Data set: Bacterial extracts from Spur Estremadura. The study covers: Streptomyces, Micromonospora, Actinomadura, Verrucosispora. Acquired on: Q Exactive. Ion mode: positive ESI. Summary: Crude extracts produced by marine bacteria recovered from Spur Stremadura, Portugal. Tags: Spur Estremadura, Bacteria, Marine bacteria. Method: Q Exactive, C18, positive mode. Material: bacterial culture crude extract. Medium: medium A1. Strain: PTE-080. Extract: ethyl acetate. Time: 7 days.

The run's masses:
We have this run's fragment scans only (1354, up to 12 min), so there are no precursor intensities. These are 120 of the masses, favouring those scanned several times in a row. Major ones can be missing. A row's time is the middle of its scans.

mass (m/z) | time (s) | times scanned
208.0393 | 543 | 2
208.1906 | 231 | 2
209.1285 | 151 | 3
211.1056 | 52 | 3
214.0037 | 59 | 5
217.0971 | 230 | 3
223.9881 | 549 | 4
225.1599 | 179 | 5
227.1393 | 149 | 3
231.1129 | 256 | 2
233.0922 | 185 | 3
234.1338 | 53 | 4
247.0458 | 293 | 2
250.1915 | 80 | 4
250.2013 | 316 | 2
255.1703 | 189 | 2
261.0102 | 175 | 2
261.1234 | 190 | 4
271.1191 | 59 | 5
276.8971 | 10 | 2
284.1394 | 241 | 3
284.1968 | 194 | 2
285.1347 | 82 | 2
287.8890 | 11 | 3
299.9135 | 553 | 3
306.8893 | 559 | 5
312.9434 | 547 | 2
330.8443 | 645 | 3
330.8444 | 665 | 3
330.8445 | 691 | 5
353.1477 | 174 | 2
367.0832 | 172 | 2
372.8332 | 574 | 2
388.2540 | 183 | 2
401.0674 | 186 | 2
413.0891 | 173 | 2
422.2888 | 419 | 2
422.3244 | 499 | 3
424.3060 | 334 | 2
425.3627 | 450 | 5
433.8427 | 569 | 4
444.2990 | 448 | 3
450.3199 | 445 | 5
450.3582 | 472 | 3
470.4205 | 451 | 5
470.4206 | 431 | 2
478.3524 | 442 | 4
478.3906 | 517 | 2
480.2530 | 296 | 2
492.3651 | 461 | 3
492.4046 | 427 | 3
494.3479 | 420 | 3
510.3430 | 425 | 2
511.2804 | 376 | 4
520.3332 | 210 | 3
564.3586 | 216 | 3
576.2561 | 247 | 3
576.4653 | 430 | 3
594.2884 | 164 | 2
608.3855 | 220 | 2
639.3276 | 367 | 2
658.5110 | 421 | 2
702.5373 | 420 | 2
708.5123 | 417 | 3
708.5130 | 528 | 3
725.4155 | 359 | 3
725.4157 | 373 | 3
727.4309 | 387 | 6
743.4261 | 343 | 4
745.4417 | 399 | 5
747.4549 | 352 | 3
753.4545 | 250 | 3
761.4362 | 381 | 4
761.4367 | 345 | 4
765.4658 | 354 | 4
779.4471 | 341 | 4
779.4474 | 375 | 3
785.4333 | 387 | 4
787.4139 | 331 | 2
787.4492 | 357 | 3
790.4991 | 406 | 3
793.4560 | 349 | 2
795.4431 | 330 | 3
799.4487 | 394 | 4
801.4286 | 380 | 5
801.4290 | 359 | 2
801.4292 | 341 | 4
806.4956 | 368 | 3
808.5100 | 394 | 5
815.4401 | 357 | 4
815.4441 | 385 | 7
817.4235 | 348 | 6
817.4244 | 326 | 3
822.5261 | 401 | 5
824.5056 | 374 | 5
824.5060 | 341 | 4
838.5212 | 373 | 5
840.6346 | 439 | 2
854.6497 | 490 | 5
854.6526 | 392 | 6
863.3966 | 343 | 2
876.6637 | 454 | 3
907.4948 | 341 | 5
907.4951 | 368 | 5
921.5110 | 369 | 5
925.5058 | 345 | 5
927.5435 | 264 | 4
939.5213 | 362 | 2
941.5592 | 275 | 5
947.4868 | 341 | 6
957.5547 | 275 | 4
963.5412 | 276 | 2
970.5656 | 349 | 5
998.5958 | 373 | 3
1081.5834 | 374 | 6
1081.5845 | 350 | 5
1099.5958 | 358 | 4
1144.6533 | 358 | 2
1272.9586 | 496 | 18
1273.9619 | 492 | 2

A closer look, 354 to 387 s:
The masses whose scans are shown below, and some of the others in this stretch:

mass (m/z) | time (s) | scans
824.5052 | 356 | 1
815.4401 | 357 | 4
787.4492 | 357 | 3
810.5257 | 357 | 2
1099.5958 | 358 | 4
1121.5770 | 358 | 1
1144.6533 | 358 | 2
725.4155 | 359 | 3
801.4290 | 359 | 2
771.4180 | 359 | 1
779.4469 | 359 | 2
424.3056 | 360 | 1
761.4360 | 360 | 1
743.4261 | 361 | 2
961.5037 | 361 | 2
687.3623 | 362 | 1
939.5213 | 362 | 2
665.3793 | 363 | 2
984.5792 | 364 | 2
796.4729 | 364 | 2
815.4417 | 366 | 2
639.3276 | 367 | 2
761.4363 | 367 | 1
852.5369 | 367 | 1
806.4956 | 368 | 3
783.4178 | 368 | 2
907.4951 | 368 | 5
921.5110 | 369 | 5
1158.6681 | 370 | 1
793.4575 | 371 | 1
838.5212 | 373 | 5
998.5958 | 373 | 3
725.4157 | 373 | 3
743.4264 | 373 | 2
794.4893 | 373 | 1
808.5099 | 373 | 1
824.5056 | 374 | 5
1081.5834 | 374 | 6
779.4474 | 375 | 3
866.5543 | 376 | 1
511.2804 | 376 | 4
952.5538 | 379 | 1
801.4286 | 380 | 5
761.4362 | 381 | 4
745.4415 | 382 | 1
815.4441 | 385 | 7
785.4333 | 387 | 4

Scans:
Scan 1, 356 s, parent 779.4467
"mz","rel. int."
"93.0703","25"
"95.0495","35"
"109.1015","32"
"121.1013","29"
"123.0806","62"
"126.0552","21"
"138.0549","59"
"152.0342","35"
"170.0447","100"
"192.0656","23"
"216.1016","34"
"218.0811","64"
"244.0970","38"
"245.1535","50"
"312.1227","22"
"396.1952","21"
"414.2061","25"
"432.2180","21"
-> Likely Factumycin, CC=CC=CC1OC(O)(C(CC)C(=O)NCC=CC=C(C)C(OC)C(C)C(O)C(O)C=CC=CC=CC=C(C)C(=O)c2c(O)ccn(C)c2=O)CC(O)C1(C)C or a close isomer (C44H62N2O10, [M+H]+). Class: Organooxygen compounds.
Possible structures for C44H62N2O10 [M+H]+ (probability):
Factumycin, CC=CC=CC1OC(O)(C(CC)C(=O)NCC=CC=C(C)C(OC)C(C)C(O)C(O)C=CC=CC=CC=C(C)C(=O)c2c(O)ccn(C)c2=O)CC(O)C1(C)C, p=0.47
other, p=0.53
Assigned peaks:
m/z 93.0703 C7H9+
m/z 95.0495 C6H7O+
m/z 109.1015 C8H13+
m/z 121.1013 C9H13+
m/z 123.0806 C8H11O+
m/z 126.0552 C6H8NO2+
m/z 138.0549 C7H8NO2+
m/z 152.0342 C7H6NO3+
m/z 170.0447 C7H8NO4+
m/z 192.0656 C10H10NO3+
m/z 216.1016 C13H14NO2+
m/z 218.0811 C12H12NO3+
m/z 244.0970 C14H14NO3+
m/z 245.1535 C16H21O2+
m/z 312.1227 C18H18NO4+
m/z 396.1952 C27H26NO2+
m/z 414.2061 C27H28NO3+
m/z 432.2180 C27H30NO4+

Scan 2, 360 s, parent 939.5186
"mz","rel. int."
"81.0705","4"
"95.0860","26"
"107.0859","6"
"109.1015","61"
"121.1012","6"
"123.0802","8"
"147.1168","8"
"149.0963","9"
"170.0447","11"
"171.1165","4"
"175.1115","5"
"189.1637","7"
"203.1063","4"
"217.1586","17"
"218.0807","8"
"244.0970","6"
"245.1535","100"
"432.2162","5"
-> By mass alone: 149.0963 C10H13O+, 147.1168 C11H15+, 121.1012 C9H13+, 109.1015 C8H13+, 107.0859 C8H11+, 95.0860 C7H11+.

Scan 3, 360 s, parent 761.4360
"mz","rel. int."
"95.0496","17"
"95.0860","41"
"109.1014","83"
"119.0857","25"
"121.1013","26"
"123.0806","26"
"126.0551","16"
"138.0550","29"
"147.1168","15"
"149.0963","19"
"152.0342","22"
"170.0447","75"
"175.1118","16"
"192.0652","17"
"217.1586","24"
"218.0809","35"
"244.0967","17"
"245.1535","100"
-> Elutes with scan 1, and the two masses fit one molecule, C44H62N2O10, as [M+H]+ there and [M+H-H2O]+ here. So this ion is probably C44H61N2O9+.
Assigned peaks:
m/z 95.0496 C6H7O+
m/z 95.0860 C7H11+
m/z 109.1014 C8H13+
m/z 119.0857 C9H11+
m/z 121.1013 C9H13+
m/z 123.0806 C8H11O+
m/z 126.0551 C6H8NO2+
m/z 138.0550 C7H8NO2+
m/z 147.1168 C11H15+
m/z 149.0963 C10H13O+
m/z 152.0342 C7H6NO3+
m/z 170.0447 C7H8NO4+
m/z 175.1118 C12H15O+
m/z 192.0652 C10H10NO3+
m/z 217.1586 C15H21O+
m/z 218.0809 C12H12NO3+
m/z 244.0967 C14H14NO3+
m/z 245.1535 C16H21O2+

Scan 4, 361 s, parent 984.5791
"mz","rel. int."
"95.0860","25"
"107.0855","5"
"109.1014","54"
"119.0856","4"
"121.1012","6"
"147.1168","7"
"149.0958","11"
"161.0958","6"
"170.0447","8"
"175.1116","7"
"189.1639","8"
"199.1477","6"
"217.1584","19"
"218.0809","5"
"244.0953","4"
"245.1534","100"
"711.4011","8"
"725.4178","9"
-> By mass alone: 147.1168 C11H15+, 121.1012 C9H13+, 109.1014 C8H13+, 107.0855 C8H11+, 95.0860 C7H11+.

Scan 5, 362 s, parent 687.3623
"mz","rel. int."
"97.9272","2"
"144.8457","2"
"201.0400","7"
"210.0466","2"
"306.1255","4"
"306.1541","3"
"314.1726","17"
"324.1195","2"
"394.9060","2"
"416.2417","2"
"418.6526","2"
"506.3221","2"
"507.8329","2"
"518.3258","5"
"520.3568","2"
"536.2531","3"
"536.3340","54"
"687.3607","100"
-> Formula candidates: C38H52N2NaO8+, score 0.12.

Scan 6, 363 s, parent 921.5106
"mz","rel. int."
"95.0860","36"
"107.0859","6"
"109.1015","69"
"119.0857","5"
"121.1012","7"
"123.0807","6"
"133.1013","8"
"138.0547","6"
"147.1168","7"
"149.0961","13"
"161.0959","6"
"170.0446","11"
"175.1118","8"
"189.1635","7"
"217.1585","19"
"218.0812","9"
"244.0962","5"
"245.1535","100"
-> By mass alone: 147.1168 C11H15+, 133.1013 C10H13+, 123.0807 C8H11O+, 121.1012 C9H13+, 119.0857 C9H11+, 109.1015 C8H13+, 107.0859 C8H11+, 95.0860 C7H11+.

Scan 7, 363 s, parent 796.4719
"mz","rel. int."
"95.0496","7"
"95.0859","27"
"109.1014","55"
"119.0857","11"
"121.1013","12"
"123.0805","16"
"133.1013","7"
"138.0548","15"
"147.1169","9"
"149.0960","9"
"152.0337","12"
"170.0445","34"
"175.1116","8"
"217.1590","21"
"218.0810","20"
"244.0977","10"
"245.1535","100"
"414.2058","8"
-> Appears at about the same time as scan 1, and the two masses fit one molecule, C44H62N2O10, as [M+H]+ there and [M+NH4]+ here. Tentatively Factumycin, CC=CC=CC1OC(O)(C(CC)C(=O)NCC=CC=C(C)C(OC)C(C)C(O)C(O)C=CC=CC=CC=C(C)C(=O)c2c(O)ccn(C)c2=O)CC(O)C1(C)C or a related isomer (C44H62N2O10, [M+NH4]+). Class: Organooxygen compounds.
Assigned peaks:
m/z 95.0496 C6H7O+
m/z 95.0859 C7H11+
m/z 109.1014 C8H13+
m/z 119.0857 C9H11+
m/z 121.1013 C9H13+
m/z 123.0805 C8H11O+
m/z 133.1013 C10H13+
m/z 138.0548 C7H8NO2+
m/z 147.1169 C11H15+
m/z 149.0960 C10H13O+
m/z 152.0337 C7H6NO3+
m/z 170.0445 C7H8NO4+
m/z 175.1116 C12H15O+
m/z 217.1590 C15H21O+
m/z 218.0810 C12H12NO3+
m/z 244.0977 C14H14NO3+
m/z 245.1535 C16H21O2+
m/z 414.2058 C27H28NO3+

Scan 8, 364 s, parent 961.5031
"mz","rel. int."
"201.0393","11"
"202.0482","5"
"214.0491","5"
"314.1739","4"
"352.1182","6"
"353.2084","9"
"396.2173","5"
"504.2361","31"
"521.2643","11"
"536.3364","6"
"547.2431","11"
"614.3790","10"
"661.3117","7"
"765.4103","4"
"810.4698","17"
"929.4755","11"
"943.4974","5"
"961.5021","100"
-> Mass differences fit CH4O to 929.4755.

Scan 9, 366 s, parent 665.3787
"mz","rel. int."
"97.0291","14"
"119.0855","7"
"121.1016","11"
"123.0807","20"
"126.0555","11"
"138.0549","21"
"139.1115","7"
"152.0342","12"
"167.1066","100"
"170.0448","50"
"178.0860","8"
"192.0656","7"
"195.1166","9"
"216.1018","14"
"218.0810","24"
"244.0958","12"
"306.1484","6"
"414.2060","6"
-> By mass alone: 126.0555 C6H8NO2+, 123.0807 C8H11O+, 121.1016 C9H13+, 119.0855 C9H11+, 97.0291 C5H5O2+.

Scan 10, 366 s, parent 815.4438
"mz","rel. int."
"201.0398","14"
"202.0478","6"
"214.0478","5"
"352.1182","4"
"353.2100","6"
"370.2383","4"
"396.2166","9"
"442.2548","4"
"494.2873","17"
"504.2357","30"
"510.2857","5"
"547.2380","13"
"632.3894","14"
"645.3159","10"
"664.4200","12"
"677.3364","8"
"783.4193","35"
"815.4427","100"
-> Tentatively Factumycin, CC=CC=CC1OC(OC)(C(CC)C(=O)NCC=CC=C(C)C(OC)C(C)C(O)C(O)C=CC=CC=CC=C(C)C(=O)c2c(O)ccn(C)c2=O)CC(O)C1(C)C or a related isomer (C45H64N2O10, [M+Na]+). Class: Organooxygen compounds. A better scan would help confirm this.
Possible structures for C45H64N2O10 [M+Na]+ (probability):
Factumycin, CC=CC=CC1OC(OC)(C(CC)C(=O)NCC=CC=C(C)C(OC)C(C)C(O)C(O)C=CC=CC=CC=C(C)C(=O)c2c(O)ccn(C)c2=O)CC(O)C1(C)C, p=0.33
other, p=0.67
Assigned peaks:
m/z 201.0398 C8H9O6+
m/z 202.0478 C9H9NNaO3+
m/z 214.0478 C10H9NNaO3+
m/z 352.1182 C20H18NO5+
m/z 370.2383 C23H32NO3+
m/z 494.2873 C28H41NNaO5+
m/z 504.2357 C28H35NNaO6+
m/z 510.2857 C30H40NO6+
m/z 547.2380 C26H38NNaO10+•
m/z 783.4193 C44H60N2NaO9+ (CH4O lost)
m/z 815.4427 C45H64N2NaO10+ (precursor)

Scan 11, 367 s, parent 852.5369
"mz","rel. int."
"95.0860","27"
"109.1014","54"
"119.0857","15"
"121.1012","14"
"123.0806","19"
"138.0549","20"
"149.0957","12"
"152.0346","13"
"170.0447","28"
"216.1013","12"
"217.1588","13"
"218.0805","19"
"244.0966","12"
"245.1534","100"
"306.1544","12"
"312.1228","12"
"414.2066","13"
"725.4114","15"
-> Tentative composition C48H74N3O10+. Another ion of the same compound would help confirm this.
Assigned peaks:
m/z 95.0860 C7H11+
m/z 109.1014 C8H13+
m/z 119.0857 C9H11+
m/z 121.1012 C9H13+
m/z 123.0806 C8H11O+
m/z 138.0549 C7H8NO2+
m/z 149.0957 C10H13O+
m/z 152.0346 C7H6NO3+
m/z 170.0447 C7H8NO4+
m/z 216.1013 C13H14NO2+
m/z 217.1588 C15H21O+
m/z 218.0805 C12H12NO3+
m/z 244.0966 C14H14NO3+
m/z 245.1534 C16H21O2+
m/z 306.1544 C13H24NO7+
m/z 312.1228 C18H18NO4+
m/z 725.4114 C41H59NO10+•

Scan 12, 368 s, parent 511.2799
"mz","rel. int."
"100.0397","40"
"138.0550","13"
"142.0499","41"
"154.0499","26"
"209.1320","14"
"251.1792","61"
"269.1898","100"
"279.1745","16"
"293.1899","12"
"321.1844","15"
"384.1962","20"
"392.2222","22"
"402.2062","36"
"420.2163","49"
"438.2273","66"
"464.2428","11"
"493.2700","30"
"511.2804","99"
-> Ion C29H39N2O6+, likely [M+H]+ of C29H38N2O6; structure open.
Assigned peaks:
m/z 100.0397 C4H6NO2+
m/z 138.0550 C7H8NO2+
m/z 142.0499 C6H8NO3+
m/z 154.0499 C7H8NO3+
m/z 209.1320 C16H17+
m/z 251.1792 C19H23+
m/z 269.1898 C19H25O+
m/z 279.1745 C20H23O+
m/z 293.1899 C21H25O+
m/z 321.1844 C22H25O2+
m/z 384.1962 C26H26NO2+
m/z 392.2222 C25H30NO3+
m/z 402.2062 C26H28NO3+
m/z 420.2163 C26H30NO4+ (C3H9NO2 lost)
m/z 438.2273 C26H32NO5+ (C3H7NO lost)
m/z 464.2428 C28H34NO5+ (CH5NO lost)
m/z 493.2700 C29H37N2O5+ (H2O lost)
m/z 511.2804 C29H39N2O6+ (precursor)

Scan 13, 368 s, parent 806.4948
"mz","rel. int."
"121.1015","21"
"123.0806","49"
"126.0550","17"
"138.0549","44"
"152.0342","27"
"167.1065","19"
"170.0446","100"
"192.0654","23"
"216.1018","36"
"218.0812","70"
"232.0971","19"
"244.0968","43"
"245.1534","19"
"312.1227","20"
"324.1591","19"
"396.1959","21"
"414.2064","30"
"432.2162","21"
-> By mass alone: 126.0550 C6H8NO2+, 123.0806 C8H11O+, 121.1015 C9H13+.

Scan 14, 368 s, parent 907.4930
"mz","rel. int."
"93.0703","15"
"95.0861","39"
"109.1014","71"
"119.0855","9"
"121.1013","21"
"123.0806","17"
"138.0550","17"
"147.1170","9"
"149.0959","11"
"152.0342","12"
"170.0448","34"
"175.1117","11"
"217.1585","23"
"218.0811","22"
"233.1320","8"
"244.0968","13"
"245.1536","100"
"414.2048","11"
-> Tentative composition C50H71N2O13+.
Assigned peaks:
m/z 93.0703 C7H9+
m/z 95.0861 C7H11+
m/z 109.1014 C8H13+
m/z 119.0855 C9H11+
m/z 121.1013 C9H13+
m/z 123.0806 C8H11O+
m/z 138.0550 C7H8NO2+
m/z 147.1170 C11H15+
m/z 149.0959 C10H13O+
m/z 152.0342 C7H6NO3+
m/z 170.0448 C7H8NO4+
m/z 175.1117 C12H15O+
m/z 217.1585 C15H21O+
m/z 218.0811 C12H12NO3+
m/z 233.1320 C18H17+
m/z 244.0968 C14H14NO3+
m/z 245.1536 C16H21O2+

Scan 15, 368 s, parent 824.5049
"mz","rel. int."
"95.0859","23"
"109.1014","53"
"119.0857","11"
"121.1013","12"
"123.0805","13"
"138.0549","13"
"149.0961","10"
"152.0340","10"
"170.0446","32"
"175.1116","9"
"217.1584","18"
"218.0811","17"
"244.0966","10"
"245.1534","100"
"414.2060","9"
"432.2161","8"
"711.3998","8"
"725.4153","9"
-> By mass alone: 123.0805 C8H11O+, 121.1013 C9H13+, 119.0857 C9H11+, 109.1014 C8H13+, 95.0859 C7H11+.

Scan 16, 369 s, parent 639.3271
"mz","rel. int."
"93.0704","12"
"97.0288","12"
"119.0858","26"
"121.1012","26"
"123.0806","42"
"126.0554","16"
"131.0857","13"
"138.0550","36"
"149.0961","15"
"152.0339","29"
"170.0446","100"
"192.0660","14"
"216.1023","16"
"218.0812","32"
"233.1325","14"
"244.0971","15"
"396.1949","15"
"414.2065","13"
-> By mass alone: 138.0550 C7H8NO2+, 131.0857 C10H11+, 126.0554 C6H8NO2+, 123.0806 C8H11O+, 121.1012 C9H13+, 119.0858 C9H11+, 97.0288 C5H5O2+, 93.0704 C7H9+. Formula candidates: C35H47N2O9+, score 0.16.

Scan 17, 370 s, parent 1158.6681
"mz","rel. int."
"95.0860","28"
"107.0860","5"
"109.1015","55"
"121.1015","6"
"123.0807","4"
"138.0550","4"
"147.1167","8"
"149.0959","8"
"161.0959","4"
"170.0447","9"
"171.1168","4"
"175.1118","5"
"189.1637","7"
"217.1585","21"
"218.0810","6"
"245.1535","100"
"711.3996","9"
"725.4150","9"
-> By mass alone: 147.1167 C11H15+, 121.1015 C9H13+, 109.1015 C8H13+, 95.0860 C7H11+.

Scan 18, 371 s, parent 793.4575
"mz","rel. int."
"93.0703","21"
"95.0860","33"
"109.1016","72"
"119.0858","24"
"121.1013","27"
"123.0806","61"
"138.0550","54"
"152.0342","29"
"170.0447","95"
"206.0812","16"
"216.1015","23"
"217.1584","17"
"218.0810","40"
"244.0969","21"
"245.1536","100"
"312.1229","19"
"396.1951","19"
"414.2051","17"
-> Appears at about the same time as scan 10, and the two masses fit one molecule, C45H64N2O10, as [M+Na]+ there and [M+H]+ here. Going by this scan only: By mass alone: 138.0550 C7H8NO2+, 123.0806 C8H11O+, 121.1013 C9H13+, 119.0858 C9H11+, 109.1016 C8H13+, 95.0860 C7H11+, 93.0703 C7H9+.

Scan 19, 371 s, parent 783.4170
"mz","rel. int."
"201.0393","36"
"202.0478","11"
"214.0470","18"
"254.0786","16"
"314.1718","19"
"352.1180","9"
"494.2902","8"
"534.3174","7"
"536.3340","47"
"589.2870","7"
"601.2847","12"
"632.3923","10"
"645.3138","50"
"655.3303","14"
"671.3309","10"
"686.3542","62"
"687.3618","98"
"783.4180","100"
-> Tentative composition C44H60N2NaO9+. Another ion of the same compound would help confirm this.
Assigned peaks:
m/z 201.0393 C8H9O6+
m/z 202.0478 C9H9NNaO3+
m/z 214.0470 C10H9NNaO3+
m/z 254.0786 C13H13NNaO3+
m/z 314.1718 C17H25NNaO3+
m/z 352.1180 C20H18NO5+
m/z 536.3340 C31H47NNaO5+
m/z 589.2870 C32H42N2NaO7+
m/z 645.3138 C35H46N2NaO8+
m/z 655.3303 C40H47O8+
m/z 783.4180 C44H60N2NaO9+ (precursor)

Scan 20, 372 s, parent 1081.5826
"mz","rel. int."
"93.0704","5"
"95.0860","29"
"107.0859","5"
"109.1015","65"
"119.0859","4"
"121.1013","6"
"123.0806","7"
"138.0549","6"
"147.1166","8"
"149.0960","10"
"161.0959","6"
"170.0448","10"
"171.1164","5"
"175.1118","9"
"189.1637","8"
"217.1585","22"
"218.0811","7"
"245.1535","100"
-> By mass alone: 147.1166 C11H15+, 123.0806 C8H11O+, 121.1013 C9H13+, 109.1015 C8H13+, 95.0860 C7H11+.

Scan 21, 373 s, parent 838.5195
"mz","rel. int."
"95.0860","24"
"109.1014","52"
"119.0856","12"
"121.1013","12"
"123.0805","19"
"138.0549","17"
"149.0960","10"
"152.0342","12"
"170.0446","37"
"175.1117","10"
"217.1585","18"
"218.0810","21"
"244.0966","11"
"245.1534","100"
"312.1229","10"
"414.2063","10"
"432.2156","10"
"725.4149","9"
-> By mass alone: 123.0805 C8H11O+, 121.1013 C9H13+, 119.0856 C9H11+, 109.1014 C8H13+, 95.0860 C7H11+.

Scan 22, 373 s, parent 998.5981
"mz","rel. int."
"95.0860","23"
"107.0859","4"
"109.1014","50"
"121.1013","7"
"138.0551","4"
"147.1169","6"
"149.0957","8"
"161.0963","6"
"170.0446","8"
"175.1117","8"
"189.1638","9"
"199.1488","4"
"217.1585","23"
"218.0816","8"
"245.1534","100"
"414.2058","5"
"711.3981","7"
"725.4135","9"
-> By mass alone: 147.1169 C11H15+, 121.1013 C9H13+, 109.1014 C8H13+, 95.0860 C7H11+.

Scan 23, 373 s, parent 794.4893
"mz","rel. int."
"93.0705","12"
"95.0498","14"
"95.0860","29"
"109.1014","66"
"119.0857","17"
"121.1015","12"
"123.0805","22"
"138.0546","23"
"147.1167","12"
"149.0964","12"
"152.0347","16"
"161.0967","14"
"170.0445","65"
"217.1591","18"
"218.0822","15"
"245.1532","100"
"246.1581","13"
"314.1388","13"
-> By mass alone: 149.0964 C10H13O+, 147.1167 C11H15+, 123.0805 C8H11O+, 121.1015 C9H13+, 119.0857 C9H11+, 109.1014 C8H13+, 95.0860 C7H11+, 95.0498 C6H7O+, 93.0705 C7H9+.

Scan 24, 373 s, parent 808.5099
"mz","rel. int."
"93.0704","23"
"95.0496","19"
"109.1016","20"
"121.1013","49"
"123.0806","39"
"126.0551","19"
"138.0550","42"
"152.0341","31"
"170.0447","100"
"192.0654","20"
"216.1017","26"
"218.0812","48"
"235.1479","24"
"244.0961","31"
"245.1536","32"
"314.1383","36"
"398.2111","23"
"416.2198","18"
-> By mass alone: 138.0550 C7H8NO2+, 126.0551 C6H8NO2+, 123.0806 C8H11O+, 121.1013 C9H13+, 109.1016 C8H13+, 95.0496 C6H7O+, 93.0704 C7H9+.

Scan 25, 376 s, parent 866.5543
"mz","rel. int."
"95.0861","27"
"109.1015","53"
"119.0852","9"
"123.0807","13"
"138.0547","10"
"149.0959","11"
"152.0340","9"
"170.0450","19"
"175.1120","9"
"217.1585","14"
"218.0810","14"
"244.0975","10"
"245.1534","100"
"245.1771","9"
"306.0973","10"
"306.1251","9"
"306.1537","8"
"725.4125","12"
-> By mass alone: 123.0807 C8H11O+, 119.0852 C9H11+, 109.1015 C8H13+, 95.0861 C7H11+.

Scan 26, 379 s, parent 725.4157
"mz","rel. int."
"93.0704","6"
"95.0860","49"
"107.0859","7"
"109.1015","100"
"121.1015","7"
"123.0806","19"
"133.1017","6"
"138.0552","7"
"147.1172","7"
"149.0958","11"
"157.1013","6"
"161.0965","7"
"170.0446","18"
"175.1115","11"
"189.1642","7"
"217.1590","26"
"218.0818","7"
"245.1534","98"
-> By mass alone: 157.1013 C12H13+, 147.1172 C11H15+, 138.0552 C7H8NO2+, 133.1017 C10H13+, 123.0806 C8H11O+, 121.1015 C9H13+, 109.1015 C8H13+, 107.0859 C8H11+, 95.0860 C7H11+, 93.0704 C7H9+. Formula candidates: C44H57N2O7+, score 0.12.

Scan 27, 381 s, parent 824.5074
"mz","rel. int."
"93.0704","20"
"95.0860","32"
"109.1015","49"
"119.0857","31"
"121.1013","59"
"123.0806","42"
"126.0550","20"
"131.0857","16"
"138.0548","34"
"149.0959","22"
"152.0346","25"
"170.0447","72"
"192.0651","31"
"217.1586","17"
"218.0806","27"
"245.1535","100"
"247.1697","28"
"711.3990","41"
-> By mass alone: 131.0857 C10H11+, 126.0550 C6H8NO2+, 123.0806 C8H11O+, 121.1013 C9H13+, 119.0857 C9H11+, 109.1015 C8H13+, 95.0860 C7H11+, 93.0704 C7H9+.

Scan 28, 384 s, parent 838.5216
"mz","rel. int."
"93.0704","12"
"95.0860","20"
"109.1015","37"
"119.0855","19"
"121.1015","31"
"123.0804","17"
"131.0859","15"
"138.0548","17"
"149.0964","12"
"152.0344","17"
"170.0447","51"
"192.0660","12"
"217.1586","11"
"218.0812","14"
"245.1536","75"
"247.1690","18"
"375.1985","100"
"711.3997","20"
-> By mass alone: 149.0964 C10H13O+, 131.0859 C10H11+, 121.1015 C9H13+, 119.0855 C9H11+, 109.1015 C8H13+, 95.0860 C7H11+, 93.0704 C7H9+.

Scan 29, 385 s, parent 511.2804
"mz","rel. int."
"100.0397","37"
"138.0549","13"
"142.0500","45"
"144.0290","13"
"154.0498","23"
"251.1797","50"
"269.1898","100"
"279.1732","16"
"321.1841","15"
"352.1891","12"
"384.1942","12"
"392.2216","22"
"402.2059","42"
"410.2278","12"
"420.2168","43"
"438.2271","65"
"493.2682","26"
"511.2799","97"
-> Ion C29H39N2O6+, likely [M+H]+ of C29H38N2O6; structure open.
Assigned peaks:
m/z 100.0397 C4H6NO2+
m/z 138.0549 C7H8NO2+
m/z 142.0500 C6H8NO3+
m/z 144.0290 C5H6NO4+
m/z 154.0498 C7H8NO3+
m/z 251.1797 C19H23+
m/z 269.1898 C19H25O+
m/z 279.1732 C20H23O+
m/z 321.1841 C22H25O2+
m/z 352.1891 C19H28O6+•
m/z 392.2216 C25H30NO3+
m/z 402.2059 C26H28NO3+
m/z 420.2168 C26H30NO4+ (C3H9NO2 lost)
m/z 438.2271 C26H32NO5+ (C3H7NO lost)
m/z 493.2682 C29H37N2O5+ (H2O lost)
m/z 511.2799 C29H39N2O6+ (precursor)

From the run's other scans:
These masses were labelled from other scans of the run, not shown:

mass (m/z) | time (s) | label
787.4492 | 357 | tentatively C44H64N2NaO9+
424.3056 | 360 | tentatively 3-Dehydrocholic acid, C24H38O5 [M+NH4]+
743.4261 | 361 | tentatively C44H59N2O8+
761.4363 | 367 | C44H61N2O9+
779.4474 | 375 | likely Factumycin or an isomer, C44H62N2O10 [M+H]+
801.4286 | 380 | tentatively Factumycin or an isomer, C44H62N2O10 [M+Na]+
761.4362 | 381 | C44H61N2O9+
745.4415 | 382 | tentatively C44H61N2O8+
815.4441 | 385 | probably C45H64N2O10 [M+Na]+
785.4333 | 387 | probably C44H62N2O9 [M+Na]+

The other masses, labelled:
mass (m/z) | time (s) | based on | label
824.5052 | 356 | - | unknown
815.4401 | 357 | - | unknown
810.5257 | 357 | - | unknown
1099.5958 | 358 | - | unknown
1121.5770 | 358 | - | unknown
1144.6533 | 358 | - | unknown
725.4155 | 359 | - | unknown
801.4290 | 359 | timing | probably [M+Na]+ of the molecule that gives 779.4469 (likely Factumycin or an isomer)
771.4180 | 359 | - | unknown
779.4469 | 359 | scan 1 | likely Factumycin or an isomer, C44H62N2O10 [M+H]+
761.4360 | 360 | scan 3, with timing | probably [M+H-H2O]+ of the molecule that gives 779.4469 (likely Factumycin or an isomer)
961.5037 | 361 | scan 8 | unknown
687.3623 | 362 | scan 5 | unknown
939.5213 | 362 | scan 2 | unknown
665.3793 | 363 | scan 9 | unknown
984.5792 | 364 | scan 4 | unknown
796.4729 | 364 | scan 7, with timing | probably [M+NH4]+ of the molecule that gives 779.4469 (likely Factumycin or an isomer)
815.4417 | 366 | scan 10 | tentatively Factumycin or an isomer, C45H64N2O10 [M+Na]+
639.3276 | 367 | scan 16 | unknown
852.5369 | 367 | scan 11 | tentatively C48H74N3O10+
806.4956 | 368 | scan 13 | unknown
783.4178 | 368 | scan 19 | tentatively C44H60N2NaO9+
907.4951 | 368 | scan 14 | tentatively C50H71N2O13+
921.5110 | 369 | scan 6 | unknown
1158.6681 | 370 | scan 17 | unknown
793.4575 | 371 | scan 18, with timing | probably [M+H]+ of the molecule that gives 815.4417 (tentatively Factumycin or an isomer)
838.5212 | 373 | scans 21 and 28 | unknown
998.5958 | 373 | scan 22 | unknown
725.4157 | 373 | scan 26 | unknown
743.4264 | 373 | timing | probably [M+H-2H2O]+ of the molecule that gives 779.4474 (likely Factumycin or an isomer)
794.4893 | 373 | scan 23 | unknown
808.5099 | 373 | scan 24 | unknown
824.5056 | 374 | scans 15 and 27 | unknown
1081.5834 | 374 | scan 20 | unknown
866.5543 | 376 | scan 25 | unknown
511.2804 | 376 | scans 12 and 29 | probably C29H38N2O6 [M+H]+
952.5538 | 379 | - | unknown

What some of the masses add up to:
- At 359 s, 4 masses probably come from one molecule, likely Factumycin or an isomer (C44H62N2O10): 779.4469 [M+H]+, 801.4290 [M+Na]+, 796.4729 [M+NH4]+ and 761.4360 [M+H-H2O]+.
- At 366 s, 2 masses probably come from one molecule, tentatively Factumycin or an isomer (C45H64N2O10): 815.4417 [M+Na]+ and 793.4575 [M+H]+.
- At 375 s, 2 masses probably come from one molecule, likely Factumycin or an isomer (C44H62N2O10): 779.4474 [M+H]+ and 743.4264 [M+H-2H2O]+.